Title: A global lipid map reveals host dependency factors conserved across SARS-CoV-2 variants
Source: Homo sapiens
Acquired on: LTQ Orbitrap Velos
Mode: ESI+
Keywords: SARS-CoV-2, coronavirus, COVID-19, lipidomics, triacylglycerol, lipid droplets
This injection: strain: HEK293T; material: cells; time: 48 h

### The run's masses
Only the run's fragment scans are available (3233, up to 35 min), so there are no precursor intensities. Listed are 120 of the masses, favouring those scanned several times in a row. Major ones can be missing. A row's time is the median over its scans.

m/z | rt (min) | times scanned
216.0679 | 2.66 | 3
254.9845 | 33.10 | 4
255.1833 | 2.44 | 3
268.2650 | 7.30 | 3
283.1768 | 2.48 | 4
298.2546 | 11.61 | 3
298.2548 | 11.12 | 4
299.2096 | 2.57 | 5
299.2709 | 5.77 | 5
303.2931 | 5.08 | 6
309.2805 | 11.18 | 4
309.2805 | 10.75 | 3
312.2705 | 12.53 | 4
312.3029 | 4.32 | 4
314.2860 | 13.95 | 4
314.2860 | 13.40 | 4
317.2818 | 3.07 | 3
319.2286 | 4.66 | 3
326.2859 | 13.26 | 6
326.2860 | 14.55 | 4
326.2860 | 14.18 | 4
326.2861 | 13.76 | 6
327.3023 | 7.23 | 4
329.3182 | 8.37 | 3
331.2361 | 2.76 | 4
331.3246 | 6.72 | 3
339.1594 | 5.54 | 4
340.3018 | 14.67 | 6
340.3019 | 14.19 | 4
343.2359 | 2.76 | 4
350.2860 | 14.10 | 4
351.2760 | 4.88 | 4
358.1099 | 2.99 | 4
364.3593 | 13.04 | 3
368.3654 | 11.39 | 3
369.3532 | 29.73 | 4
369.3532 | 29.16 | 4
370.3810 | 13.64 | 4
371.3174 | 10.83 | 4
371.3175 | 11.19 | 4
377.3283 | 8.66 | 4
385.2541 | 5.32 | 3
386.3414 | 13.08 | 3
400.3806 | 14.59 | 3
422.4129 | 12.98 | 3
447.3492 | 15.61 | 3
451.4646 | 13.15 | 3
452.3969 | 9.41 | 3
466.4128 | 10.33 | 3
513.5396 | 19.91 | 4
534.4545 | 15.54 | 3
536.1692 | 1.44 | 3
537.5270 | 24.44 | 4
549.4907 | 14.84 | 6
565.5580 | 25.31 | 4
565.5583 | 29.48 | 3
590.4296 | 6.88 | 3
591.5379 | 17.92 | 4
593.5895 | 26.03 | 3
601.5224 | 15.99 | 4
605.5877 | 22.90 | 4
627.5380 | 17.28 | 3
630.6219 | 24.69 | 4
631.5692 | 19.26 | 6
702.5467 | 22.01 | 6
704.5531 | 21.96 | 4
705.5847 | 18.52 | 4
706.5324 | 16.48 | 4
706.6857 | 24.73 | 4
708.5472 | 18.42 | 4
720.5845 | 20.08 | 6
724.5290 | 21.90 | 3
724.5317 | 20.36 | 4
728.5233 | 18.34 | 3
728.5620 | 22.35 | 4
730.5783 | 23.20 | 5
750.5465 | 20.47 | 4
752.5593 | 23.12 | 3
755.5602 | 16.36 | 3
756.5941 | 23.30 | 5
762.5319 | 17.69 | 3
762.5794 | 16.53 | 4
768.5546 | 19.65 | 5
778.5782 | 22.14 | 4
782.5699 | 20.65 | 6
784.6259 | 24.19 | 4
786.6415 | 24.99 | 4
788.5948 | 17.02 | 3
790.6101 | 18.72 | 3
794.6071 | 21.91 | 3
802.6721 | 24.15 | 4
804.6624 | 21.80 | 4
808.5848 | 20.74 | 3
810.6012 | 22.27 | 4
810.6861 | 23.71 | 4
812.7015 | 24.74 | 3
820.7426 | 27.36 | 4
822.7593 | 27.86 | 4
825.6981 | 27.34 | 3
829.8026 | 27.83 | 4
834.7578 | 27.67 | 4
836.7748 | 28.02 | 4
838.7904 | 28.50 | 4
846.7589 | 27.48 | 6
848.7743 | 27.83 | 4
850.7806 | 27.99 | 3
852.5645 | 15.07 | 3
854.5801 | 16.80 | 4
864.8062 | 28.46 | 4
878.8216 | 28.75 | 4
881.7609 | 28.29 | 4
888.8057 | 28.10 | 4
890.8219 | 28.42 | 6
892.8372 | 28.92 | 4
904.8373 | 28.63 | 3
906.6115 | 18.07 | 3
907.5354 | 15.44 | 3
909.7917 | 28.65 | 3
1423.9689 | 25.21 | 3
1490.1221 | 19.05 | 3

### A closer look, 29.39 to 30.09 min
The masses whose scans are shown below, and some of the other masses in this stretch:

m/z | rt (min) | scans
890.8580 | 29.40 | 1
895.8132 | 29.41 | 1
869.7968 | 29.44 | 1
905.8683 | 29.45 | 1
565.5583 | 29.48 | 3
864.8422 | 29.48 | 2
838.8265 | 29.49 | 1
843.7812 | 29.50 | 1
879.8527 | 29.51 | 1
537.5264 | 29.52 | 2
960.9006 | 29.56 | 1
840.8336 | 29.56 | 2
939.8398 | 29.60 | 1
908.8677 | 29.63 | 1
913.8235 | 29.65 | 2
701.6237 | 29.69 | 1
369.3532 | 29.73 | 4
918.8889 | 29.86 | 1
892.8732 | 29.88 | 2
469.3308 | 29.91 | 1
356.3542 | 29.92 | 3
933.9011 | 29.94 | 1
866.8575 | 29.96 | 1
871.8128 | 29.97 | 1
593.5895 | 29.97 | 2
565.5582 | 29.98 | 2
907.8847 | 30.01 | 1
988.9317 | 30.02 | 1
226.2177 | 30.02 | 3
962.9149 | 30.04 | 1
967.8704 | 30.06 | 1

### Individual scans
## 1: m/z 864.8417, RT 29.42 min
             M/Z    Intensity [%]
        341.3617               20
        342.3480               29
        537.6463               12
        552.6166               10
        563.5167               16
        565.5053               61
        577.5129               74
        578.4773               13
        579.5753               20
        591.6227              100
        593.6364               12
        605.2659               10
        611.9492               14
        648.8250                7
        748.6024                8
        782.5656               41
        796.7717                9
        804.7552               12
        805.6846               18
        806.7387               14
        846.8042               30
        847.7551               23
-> Ion formula probably C55H110NO5+.

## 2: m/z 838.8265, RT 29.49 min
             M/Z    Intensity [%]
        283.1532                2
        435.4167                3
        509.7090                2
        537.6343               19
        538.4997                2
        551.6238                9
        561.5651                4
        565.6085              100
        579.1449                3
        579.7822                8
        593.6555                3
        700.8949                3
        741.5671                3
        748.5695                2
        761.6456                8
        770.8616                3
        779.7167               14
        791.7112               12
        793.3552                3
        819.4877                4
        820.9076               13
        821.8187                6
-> Ion formula probably C53H108NO5+. A better scan would help confirm this.

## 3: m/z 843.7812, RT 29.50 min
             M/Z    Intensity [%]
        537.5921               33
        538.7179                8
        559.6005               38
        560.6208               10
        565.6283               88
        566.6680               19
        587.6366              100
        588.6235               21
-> Ion formula probably C53H104NaO5+. Another ion of the same compound would help confirm this.

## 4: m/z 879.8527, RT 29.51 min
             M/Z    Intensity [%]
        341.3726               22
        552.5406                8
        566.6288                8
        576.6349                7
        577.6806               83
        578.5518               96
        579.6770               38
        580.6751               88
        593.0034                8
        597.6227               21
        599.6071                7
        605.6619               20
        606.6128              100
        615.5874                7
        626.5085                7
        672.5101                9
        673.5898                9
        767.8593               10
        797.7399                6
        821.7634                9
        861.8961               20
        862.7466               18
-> Ion formula probably C55H111N2O5+. Another ion of the same compound would help confirm this.

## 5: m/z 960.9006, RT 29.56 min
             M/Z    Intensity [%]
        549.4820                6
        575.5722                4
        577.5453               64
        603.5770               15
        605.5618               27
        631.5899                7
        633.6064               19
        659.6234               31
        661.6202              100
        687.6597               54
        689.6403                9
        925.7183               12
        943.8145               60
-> Composition C61H118NO6+; not identified further.

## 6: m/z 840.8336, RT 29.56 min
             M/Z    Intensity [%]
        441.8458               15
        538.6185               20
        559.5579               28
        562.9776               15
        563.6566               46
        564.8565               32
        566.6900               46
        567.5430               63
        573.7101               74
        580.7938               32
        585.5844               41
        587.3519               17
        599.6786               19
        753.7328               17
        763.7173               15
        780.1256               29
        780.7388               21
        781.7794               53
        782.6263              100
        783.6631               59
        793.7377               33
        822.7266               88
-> Ion formula probably C53H108NO5+. The selected precursor is its M+2 isotope peak.

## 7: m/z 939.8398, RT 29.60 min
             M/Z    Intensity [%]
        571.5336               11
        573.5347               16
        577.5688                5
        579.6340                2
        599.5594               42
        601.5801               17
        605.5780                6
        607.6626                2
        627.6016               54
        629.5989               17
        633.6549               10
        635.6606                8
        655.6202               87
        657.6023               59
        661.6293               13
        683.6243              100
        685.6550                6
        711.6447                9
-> Ion formula probably C61H111O6+. A better scan would help confirm this.

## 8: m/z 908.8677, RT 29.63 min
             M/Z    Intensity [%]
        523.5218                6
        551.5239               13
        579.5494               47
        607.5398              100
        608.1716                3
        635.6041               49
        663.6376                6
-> Ion formula probably C57H114NO6+. Much of the strong signal is not assigned to this ion.

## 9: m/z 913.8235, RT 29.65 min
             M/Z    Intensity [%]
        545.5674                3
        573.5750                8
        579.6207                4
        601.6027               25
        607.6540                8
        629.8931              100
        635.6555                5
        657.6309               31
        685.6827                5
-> Composition C57H110NaO6+; not identified further. A better scan would help confirm this.

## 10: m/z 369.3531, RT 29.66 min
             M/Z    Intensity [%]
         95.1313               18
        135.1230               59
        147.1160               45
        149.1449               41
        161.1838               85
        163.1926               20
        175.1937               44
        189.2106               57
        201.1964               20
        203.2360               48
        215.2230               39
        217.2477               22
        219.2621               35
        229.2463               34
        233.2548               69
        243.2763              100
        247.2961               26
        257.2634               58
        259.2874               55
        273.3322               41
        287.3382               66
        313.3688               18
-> Composition C27H45+; not identified further. A better scan would help confirm this. Much of the strong signal is not assigned to this ion.

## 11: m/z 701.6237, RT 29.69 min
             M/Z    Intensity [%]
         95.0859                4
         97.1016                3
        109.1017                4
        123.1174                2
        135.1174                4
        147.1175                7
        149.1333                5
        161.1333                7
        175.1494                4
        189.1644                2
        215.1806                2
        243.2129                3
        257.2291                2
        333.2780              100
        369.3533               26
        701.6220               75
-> A weak lead: CE 20:1, C47H82O2, [M+Na]+. Confidence 0.58.
Fragment ions: 109.1017: C8H13+; 135.1174: C10H15+; 147.1175: C11H15+; 149.1333: C11H17+; 161.1333: C12H17+; 175.1494: C13H19+; 333.2780: C20H38NaO2+; 369.3533: C27H45+; 701.6220: C47H82NaO2+ precursor

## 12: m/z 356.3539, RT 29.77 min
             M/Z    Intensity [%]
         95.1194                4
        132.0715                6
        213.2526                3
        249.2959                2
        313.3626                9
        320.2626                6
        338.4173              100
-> Ion formula probably C22H46NO2+. Much of the strong signal is not assigned to this ion.

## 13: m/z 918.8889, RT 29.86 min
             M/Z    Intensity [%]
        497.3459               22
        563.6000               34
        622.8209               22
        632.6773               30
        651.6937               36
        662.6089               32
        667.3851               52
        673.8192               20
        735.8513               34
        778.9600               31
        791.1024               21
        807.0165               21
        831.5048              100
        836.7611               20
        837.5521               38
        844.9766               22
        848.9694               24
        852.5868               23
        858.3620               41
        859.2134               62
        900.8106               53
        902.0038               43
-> Ion formula probably C59H116NO5+. A better scan would help confirm this.

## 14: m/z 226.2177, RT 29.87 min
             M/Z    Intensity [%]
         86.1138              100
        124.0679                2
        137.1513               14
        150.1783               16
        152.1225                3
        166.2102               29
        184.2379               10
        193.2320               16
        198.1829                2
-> Ion formula probably C14H28NO+. A better scan would help confirm this. Much of the strong signal is not assigned to this ion.

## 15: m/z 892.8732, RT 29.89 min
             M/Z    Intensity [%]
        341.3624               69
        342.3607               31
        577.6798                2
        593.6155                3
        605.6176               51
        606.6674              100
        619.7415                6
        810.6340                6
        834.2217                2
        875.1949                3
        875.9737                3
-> Ion formula probably C57H114NO5+. A better scan would help confirm this.

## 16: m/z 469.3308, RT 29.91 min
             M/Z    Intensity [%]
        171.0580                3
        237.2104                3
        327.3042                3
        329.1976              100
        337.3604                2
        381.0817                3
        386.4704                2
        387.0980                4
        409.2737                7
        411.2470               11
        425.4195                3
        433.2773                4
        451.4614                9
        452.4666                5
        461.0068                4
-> Ion formula probably C28H46NaO4+. A better scan would help confirm this. Much of the strong signal is not assigned to this ion.

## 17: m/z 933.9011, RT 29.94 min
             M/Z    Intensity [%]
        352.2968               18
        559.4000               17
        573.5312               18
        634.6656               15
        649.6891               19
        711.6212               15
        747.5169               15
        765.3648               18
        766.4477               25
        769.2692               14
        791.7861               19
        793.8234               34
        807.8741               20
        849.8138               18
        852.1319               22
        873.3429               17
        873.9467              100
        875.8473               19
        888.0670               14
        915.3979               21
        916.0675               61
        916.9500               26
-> Ion formula probably C59H117N2O5+. Another ion of the same compound would help confirm this.

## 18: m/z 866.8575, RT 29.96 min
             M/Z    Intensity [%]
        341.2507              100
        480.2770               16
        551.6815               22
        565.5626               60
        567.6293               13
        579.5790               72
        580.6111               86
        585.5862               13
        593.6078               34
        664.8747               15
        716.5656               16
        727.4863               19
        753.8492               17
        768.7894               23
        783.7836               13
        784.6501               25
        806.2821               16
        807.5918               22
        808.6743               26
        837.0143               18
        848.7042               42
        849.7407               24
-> Ion formula probably C55H112NO5+.

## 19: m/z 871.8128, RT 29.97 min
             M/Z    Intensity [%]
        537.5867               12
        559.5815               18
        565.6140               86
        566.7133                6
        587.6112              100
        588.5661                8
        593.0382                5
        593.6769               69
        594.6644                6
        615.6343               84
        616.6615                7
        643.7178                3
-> Ion formula probably C55H108NaO5+. Another ion of the same compound would help confirm this.

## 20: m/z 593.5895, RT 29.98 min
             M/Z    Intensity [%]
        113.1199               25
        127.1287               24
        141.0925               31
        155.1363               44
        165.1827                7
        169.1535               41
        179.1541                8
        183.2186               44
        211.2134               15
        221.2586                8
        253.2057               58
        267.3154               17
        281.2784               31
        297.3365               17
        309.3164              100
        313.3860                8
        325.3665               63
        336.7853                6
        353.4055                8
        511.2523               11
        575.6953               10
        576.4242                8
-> Ion formula probably C39H77O3+. Much of the strong signal is not assigned to this ion.

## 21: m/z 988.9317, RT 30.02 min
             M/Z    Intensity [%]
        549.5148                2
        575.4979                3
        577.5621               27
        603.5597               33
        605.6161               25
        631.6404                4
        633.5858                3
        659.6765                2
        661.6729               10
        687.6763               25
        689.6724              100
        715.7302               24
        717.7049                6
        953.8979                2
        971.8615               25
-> Ion formula probably C63H122NO6+. Confidence 0.78.
Fragment ions: 603.5597: C36H75O6+

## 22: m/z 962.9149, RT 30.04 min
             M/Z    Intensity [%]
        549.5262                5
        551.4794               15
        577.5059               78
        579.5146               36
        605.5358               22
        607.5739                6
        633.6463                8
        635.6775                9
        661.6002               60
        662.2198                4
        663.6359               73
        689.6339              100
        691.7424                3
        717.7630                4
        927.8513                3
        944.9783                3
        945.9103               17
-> Composition C61H120NO6+; not identified further.

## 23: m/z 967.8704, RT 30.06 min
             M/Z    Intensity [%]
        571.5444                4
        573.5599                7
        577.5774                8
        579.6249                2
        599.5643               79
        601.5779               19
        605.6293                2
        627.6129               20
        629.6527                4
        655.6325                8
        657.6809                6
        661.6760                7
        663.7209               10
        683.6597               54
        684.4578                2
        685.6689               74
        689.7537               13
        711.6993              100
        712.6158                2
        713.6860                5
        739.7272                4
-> Ion formula probably C61H116NaO6+. Another ion of the same compound would help confirm this.

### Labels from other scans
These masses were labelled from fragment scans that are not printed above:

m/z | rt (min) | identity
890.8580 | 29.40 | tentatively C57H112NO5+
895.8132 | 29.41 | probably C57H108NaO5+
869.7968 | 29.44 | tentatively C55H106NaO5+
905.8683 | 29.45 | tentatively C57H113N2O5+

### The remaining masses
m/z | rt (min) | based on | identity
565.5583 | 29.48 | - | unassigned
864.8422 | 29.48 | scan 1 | tentatively C55H110NO5+
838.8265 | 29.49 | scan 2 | tentatively C53H108NO5+
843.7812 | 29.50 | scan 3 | tentatively C53H104NaO5+
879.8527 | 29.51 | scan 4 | tentatively C55H111N2O5+
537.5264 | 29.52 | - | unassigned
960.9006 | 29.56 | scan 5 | probably C61H118NO6+
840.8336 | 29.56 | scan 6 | perhaps an isotope peak of C53H108NO5+
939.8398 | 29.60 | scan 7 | tentatively C61H111O6+
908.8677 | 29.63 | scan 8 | tentatively C57H114NO6+ (the spectrum may be mixed)
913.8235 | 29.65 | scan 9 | probably C57H110NaO6+
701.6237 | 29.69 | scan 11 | tentatively CE 20:1, C47H82O2 [M+Na]+
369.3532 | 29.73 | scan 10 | probably C27H45+ (the spectrum may be mixed)
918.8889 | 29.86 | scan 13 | tentatively C59H116NO5+
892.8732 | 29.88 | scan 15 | tentatively C57H114NO5+
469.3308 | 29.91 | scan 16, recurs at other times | tentatively C28H46NaO4+ (the spectrum may be mixed) (perhaps background, or a peak's tail)
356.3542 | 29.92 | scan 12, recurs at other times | tentatively C22H46NO2+ (the spectrum may be mixed) (perhaps background, or a peak's tail)
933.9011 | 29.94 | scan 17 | tentatively C59H117N2O5+
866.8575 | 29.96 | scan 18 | tentatively C55H112NO5+
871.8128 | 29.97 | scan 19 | tentatively C55H108NaO5+
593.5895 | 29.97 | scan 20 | tentatively C39H77O3+ (the spectrum may be mixed)
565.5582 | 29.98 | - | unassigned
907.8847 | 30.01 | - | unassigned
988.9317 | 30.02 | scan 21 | tentatively C63H122NO6+
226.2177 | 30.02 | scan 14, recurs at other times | tentatively C14H28NO+ (the spectrum may be mixed) (perhaps background, or a peak's tail)
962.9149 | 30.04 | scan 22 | probably C61H120NO6+
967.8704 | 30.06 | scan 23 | tentatively C61H116NaO6+